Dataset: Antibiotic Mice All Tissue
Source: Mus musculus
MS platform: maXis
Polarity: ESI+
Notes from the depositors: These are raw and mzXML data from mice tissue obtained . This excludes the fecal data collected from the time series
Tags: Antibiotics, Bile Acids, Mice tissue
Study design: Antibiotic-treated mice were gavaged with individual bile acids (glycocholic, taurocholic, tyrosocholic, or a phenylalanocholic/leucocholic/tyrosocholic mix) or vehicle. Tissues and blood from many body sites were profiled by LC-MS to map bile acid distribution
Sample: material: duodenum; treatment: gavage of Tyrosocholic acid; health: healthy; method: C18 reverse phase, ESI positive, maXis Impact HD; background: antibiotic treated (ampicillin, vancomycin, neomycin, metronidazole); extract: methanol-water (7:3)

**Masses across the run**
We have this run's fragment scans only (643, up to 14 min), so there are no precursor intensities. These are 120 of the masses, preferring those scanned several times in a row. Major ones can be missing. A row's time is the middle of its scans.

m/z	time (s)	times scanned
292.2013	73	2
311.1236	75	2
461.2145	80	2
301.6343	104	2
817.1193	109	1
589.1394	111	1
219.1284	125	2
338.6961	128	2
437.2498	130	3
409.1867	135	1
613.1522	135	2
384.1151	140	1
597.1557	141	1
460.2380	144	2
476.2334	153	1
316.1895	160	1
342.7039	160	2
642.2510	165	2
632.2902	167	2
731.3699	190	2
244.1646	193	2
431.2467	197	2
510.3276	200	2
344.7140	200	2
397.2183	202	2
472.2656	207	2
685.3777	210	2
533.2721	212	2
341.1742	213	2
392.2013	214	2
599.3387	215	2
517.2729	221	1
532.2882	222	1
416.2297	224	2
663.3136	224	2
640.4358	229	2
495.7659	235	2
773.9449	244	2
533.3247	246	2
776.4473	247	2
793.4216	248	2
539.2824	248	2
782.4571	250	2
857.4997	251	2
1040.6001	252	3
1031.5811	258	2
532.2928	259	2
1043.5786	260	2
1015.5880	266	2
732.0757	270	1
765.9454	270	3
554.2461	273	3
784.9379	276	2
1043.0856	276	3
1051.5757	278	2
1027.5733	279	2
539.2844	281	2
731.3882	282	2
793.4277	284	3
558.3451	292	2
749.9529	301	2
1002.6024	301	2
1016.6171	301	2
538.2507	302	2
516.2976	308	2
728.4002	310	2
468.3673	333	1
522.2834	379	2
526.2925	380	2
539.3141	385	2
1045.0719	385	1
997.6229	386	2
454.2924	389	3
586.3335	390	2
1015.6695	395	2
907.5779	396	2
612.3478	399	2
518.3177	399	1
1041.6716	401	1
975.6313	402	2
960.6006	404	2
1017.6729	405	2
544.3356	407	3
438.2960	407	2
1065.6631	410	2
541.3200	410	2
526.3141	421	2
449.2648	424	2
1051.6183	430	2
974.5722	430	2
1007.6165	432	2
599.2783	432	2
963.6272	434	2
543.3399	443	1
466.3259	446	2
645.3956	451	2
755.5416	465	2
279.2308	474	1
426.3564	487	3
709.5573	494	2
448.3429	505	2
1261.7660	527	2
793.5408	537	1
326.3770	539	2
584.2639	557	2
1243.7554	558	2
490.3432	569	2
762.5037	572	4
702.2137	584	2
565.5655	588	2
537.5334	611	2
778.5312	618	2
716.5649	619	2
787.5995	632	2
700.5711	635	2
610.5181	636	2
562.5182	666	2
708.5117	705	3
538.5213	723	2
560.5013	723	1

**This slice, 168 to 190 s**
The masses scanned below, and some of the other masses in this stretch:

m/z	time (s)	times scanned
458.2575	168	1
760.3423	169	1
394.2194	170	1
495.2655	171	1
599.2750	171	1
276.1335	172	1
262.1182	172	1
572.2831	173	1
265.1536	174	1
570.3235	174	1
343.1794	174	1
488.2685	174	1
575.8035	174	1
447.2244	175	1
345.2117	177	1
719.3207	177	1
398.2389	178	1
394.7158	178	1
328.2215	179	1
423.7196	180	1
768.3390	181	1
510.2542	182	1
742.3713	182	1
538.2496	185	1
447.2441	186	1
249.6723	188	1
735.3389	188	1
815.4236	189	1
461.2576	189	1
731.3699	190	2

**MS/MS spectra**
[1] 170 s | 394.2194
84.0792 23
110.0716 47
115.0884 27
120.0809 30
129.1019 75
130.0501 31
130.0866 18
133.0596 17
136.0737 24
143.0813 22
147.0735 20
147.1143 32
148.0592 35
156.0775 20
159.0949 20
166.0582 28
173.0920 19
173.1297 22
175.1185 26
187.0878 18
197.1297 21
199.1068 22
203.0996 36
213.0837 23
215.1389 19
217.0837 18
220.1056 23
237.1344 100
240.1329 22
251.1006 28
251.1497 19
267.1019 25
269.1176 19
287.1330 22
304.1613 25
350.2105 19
Fragments with one fitting formula: 143.0813 C6H11N2O2+, 130.0866 C6H12NO2+, 130.0501 C5H8NO3+, 120.0809 C8H10N+. Often a marker: 120.0809 (phenylalanine immonium); isomers are possible. No formula scored well. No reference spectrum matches.

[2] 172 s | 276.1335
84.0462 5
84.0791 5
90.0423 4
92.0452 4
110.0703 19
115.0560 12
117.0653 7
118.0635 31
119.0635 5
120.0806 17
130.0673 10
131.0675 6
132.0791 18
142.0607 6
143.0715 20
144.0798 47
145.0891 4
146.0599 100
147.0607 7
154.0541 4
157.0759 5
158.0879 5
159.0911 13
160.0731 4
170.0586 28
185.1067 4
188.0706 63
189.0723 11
[M+H]+ of C14H17N3O3; a weak lead is Alanyl-tryptophan, CC(N)C(=O)NC(Cc1c[nH]c2ccccc12)C(=O)O or something close to it. Class: Carboxylic acids and derivatives.
Peaks: 110.0703 C5H8N3+; 117.0653 C4H9N2O2+; 120.0806 C8H10N+; 142.0607 C5H8N3O2+; 144.0798 C10H10N+; 146.0599 C9H8NO+; 157.0759 C10H9N2+; 159.0911 C10H11N2+; 185.1067 C12H13N2+ loss of C2H5NO3; 188.0706 C11H10NO2+ loss of C3H8N2O

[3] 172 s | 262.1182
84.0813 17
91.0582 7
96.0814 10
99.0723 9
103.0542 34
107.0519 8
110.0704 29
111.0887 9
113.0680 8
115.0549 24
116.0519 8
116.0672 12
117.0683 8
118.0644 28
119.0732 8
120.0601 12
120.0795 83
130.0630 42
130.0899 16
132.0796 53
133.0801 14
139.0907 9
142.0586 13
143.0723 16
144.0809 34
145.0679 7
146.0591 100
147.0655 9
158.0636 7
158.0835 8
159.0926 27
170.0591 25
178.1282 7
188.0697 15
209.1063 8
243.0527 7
Ion formula probably C13H16N3O3+. Class: Carboxylic acids and derivatives.
Chance of each structure for C13H15N3O3 [M+H]+: Glycyl-tryptophan, NCC(=O)NC(Cc1c[nH]c2ccccc12)C(=O)O (40%); 3-(1H-indol-3-yl)-2-(methylcarbamoylamino)propanoic acid, CNC(=O)NC(Cc1c[nH]c2ccccc12)C(=O)O (7%); Trp-gly, NC(Cc1c[nH]c2ccccc12)C(=O)NCC(=O)O (3%); none of these (50%)
Peaks: 84.0813 C5H10N+; 96.0814 C6H10N+; 103.0542 C8H7+; 110.0704 C5H8N3+; 115.0549 C9H7+; 118.0644 C8H8N+; 132.0796 C9H10N+; 143.0723 C10H9N+•; 144.0809 C10H10N+; 146.0591 C9H8NO+; 170.0591 C11H8NO+ loss of C2H8N2O2; 188.0697 C11H10NO2+ loss of C2H6N2O

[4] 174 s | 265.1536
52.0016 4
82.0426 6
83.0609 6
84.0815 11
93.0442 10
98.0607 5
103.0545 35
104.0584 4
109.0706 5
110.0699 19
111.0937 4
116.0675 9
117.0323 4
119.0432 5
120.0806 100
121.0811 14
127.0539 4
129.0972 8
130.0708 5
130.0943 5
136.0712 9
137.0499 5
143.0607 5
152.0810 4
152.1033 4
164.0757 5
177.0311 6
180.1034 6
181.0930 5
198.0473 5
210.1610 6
[M+H]+ of C14H20N2O3; a weak lead is Phenylalanylvaline, CC(C)C(NC(=O)C(N)Cc1ccccc1)C(=O)O or something close to it. Class: Carboxylic acids and derivatives.
Chance of each structure for C14H20N2O3 [M+H]+: Phenylalanylvaline, CC(C)C(NC(=O)C(N)Cc1ccccc1)C(=O)O (16%); none of these (84%)
Peaks: 83.0609 C4H7N2+; 84.0815 C5H10N+; 93.0442 C5H5N2+; 98.0607 C5H8NO+; 103.0545 C8H7+; 117.0323 C8H5O+; 120.0806 C8H10N+; 127.0539 C10H7+; 143.0607 C9H7N2+

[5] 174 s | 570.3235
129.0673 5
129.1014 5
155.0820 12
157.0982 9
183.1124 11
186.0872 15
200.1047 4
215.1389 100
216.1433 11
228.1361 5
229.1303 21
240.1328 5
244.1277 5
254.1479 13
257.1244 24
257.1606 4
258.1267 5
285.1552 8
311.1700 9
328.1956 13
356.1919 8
Ion C25H44N7O8+, likely [M+H]+ of C25H43N7O8; structure open.
Peaks: 155.0820 C7H11N2O2+; 183.1124 C9H15N2O2+; 186.0872 C7H12N3O3+; 215.1389 C10H19N2O3+; 229.1303 C9H17N4O3+; 257.1606 C11H21N4O3+; 356.1919 C15H26N5O5+

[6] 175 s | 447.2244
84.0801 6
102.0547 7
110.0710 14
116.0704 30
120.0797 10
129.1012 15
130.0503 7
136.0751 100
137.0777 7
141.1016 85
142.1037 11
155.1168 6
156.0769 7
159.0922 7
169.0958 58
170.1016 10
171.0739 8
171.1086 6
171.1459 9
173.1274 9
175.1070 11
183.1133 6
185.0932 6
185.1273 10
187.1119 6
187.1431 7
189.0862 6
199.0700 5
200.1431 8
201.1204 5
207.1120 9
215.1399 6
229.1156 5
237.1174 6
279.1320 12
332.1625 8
Fragments with one fitting formula: 130.0503 C5H8NO3+, 116.0704 C5H10NO2+, 102.0547 C4H8NO2+, 84.0801 C5H10N+. No formula scored well. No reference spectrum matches.

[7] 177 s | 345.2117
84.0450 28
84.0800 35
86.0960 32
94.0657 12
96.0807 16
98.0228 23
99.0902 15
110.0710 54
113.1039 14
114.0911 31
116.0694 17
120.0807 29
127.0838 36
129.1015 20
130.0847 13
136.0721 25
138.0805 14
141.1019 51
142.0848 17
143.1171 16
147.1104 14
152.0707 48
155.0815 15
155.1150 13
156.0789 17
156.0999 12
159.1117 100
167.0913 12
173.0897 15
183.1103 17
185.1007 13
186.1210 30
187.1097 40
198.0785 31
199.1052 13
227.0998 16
Fragments with one fitting formula: 152.0707 C8H10NO2+, 120.0807 C8H10N+, 98.0228 C4H4NO2+, 96.0807 C6H10N+, 94.0657 C6H8N+, 86.0960 C5H12N+, 84.0800 C5H10N+, 84.0450 C4H6NO+. Often a marker: 120.0807 (phenylalanine immonium), 86.0960 (leucine or isoleucine immonium), 84.0800 (lysine or pipecolate immonium); isomers are possible. No formula scored well. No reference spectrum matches.

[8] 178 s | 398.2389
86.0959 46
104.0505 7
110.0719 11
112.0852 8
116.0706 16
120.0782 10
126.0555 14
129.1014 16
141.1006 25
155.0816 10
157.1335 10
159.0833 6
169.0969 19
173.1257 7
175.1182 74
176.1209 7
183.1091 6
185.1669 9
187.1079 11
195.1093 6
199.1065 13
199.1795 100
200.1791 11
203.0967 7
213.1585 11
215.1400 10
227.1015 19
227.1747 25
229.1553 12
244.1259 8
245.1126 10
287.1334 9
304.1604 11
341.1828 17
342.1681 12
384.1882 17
Fragments with one fitting formula: 126.0555 C6H8NO2+, 116.0706 C5H10NO2+, 86.0959 C5H12N+. Often a marker: 86.0959 (leucine or isoleucine immonium); isomers are possible. No formula scored well. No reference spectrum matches.

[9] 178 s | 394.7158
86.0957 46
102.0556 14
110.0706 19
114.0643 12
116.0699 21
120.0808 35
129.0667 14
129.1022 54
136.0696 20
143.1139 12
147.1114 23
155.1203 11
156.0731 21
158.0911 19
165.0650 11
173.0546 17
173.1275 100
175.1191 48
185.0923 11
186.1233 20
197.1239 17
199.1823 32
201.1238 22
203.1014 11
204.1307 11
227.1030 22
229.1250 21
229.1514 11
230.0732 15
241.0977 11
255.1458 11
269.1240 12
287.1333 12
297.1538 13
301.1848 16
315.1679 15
Fragments with one fitting formula: 173.0546 C6H9N2O4+, 120.0808 C8H10N+, 116.0699 C5H10NO2+, 110.0706 C5H8N3+, 102.0556 C4H8NO2+, 86.0957 C5H12N+. Often a marker: 120.0808 (phenylalanine immonium), 110.0706 (histidine immonium), 86.0957 (leucine or isoleucine immonium); isomers are possible. No formula scored well. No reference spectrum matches.

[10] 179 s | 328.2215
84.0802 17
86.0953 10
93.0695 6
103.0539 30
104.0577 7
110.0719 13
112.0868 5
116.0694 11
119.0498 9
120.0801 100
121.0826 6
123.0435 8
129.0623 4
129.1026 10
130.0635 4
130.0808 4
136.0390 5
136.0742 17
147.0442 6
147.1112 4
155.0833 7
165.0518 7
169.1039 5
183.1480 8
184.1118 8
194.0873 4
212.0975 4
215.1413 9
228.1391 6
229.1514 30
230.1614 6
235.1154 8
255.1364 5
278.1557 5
Ion C16H30N3O4+, likely [M+H]+ of C16H29N3O4; structure open. A better scan would help confirm this.
Chance of each structure for C16H29N3O4 [M+H]+: Ile-Pro-Val, CCC(C)C(N)C(=O)N1CCCC1C(=O)NC(C(=O)O)C(C)C (13%); Ile-Val-Pro, CCC(C)C(N)C(=O)NC(C(=O)N1CCCC1C(=O)O)C(C)C (6%); Leu-Pro-Val, CC(C)CC(N)C(=O)N1CCCC1C(=O)NC(C(=O)O)C(C)C (3%); none of these (78%)
Peaks: 84.0802 C5H10N+; 86.0953 C5H12N+; 93.0695 C7H9+; 103.0539 C8H7+; 110.0719 C5H8N3+; 112.0868 C5H10N3+; 119.0498 C8H7O+; 120.0801 C8H10N+; 123.0435 C7H7O2+; 136.0390 C7H6NO2+; 147.0442 C9H7O2+; 183.1480 C10H19N2O+; 184.1118 C13H14N+; 228.1391 C15H18NO+

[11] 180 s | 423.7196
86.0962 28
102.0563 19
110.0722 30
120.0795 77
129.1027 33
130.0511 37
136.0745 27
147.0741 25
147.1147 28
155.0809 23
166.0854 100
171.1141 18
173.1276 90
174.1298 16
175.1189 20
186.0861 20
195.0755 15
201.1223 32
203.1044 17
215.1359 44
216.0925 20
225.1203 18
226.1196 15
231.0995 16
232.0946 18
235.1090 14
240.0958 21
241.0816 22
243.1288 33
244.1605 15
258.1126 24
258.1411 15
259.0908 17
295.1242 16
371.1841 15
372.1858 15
Fragments with one fitting formula: 86.0962 C5H12N+. Often a marker: 86.0962 (leucine or isoleucine immonium); isomers are possible. No formula scored well. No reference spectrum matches.

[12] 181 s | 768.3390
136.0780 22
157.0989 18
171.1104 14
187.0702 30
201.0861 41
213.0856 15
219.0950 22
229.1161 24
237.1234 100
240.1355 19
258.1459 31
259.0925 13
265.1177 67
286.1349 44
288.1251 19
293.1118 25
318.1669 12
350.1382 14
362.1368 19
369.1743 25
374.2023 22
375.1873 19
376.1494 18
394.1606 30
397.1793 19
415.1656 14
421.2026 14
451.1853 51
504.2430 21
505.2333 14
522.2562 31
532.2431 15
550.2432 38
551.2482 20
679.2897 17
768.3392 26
Ion C33H50N7O14+, likely [M+H]+ of C33H49N7O14; structure open.
Chance of each structure for C33H49N7O14 [M+H]+: CC(NC(=O)C(CCC(=O)O)NC(=O)C(NC(=O)CNC(=O)C(CCC(=O)O)NC(=O)C(Cc1ccc(O)cc1)NC(=O)C(N)C(C)O)C(C)C)C(=O)O (in silico) (19%); none of these (81%)
Peaks: 187.0702 C7H11N2O4+; 201.0861 C8H13N2O4+; 229.1161 C8H15N5O3+•; 237.1234 C12H17N2O3+; 293.1118 C14H17N2O5+; 505.2333 C17H37N4O13+; 679.2897 C30H43N6O12+ loss of C3H7NO2; 768.3392 C33H50N7O14+ precursor

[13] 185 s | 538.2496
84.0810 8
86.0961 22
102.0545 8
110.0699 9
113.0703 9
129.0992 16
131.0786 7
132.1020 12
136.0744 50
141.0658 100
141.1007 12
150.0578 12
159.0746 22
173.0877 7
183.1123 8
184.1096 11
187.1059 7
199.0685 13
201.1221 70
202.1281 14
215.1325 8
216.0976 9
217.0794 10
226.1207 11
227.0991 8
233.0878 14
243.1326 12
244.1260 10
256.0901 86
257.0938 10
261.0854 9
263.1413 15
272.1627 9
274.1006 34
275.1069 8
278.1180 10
Fragments with one fitting formula: 113.0703 C5H9N2O+, 102.0545 C4H8NO2+, 86.0961 C5H12N+, 84.0810 C5H10N+. Often a marker: 86.0961 (leucine or isoleucine immonium); isomers are possible. No formula scored well. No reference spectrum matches.

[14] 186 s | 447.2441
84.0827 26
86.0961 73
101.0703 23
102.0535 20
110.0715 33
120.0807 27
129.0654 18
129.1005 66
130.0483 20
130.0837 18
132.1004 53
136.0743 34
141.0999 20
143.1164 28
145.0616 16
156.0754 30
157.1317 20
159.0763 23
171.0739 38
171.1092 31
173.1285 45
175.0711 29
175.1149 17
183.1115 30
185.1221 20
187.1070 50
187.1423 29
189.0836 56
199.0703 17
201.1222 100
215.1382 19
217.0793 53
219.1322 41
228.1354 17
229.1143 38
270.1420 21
Fragments with one fitting formula: 129.0654 C5H9N2O2+, 120.0807 C8H10N+, 101.0703 C4H9N2O+, 86.0961 C5H12N+. Often a marker: 120.0807 (phenylalanine immonium), 86.0961 (leucine or isoleucine immonium); isomers are possible. No formula scored well. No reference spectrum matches.

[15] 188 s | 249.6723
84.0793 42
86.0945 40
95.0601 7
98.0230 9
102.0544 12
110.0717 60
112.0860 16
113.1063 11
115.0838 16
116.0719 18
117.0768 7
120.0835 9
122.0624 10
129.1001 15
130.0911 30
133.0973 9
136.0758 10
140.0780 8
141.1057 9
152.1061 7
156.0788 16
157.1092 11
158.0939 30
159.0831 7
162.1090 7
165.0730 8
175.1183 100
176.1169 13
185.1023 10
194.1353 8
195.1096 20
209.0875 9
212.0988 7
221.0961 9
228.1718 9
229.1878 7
No formula scored well. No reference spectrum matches.

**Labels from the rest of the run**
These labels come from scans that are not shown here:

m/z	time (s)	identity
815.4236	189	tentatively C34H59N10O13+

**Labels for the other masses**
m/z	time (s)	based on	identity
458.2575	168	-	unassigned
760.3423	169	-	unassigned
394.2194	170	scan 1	unassigned
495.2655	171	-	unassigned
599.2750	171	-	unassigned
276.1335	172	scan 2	tentatively Alanyl-tryptophan or an isomer, C14H17N3O3 [M+H]+
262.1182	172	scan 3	tentatively C13H16N3O3+
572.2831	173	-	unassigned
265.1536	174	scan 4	tentatively Phenylalanylvaline or an isomer, C14H20N2O3 [M+H]+
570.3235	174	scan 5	probably C25H43N7O8 [M+H]+
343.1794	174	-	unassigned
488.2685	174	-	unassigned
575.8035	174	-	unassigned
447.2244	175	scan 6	unassigned
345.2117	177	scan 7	unassigned
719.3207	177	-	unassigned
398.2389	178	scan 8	unassigned
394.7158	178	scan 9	unassigned
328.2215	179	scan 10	probably C16H29N3O4 [M+H]+
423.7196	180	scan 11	unassigned
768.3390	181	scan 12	probably C33H49N7O14 [M+H]+
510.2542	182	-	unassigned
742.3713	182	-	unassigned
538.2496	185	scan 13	unassigned
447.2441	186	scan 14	unassigned
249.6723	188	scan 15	unassigned
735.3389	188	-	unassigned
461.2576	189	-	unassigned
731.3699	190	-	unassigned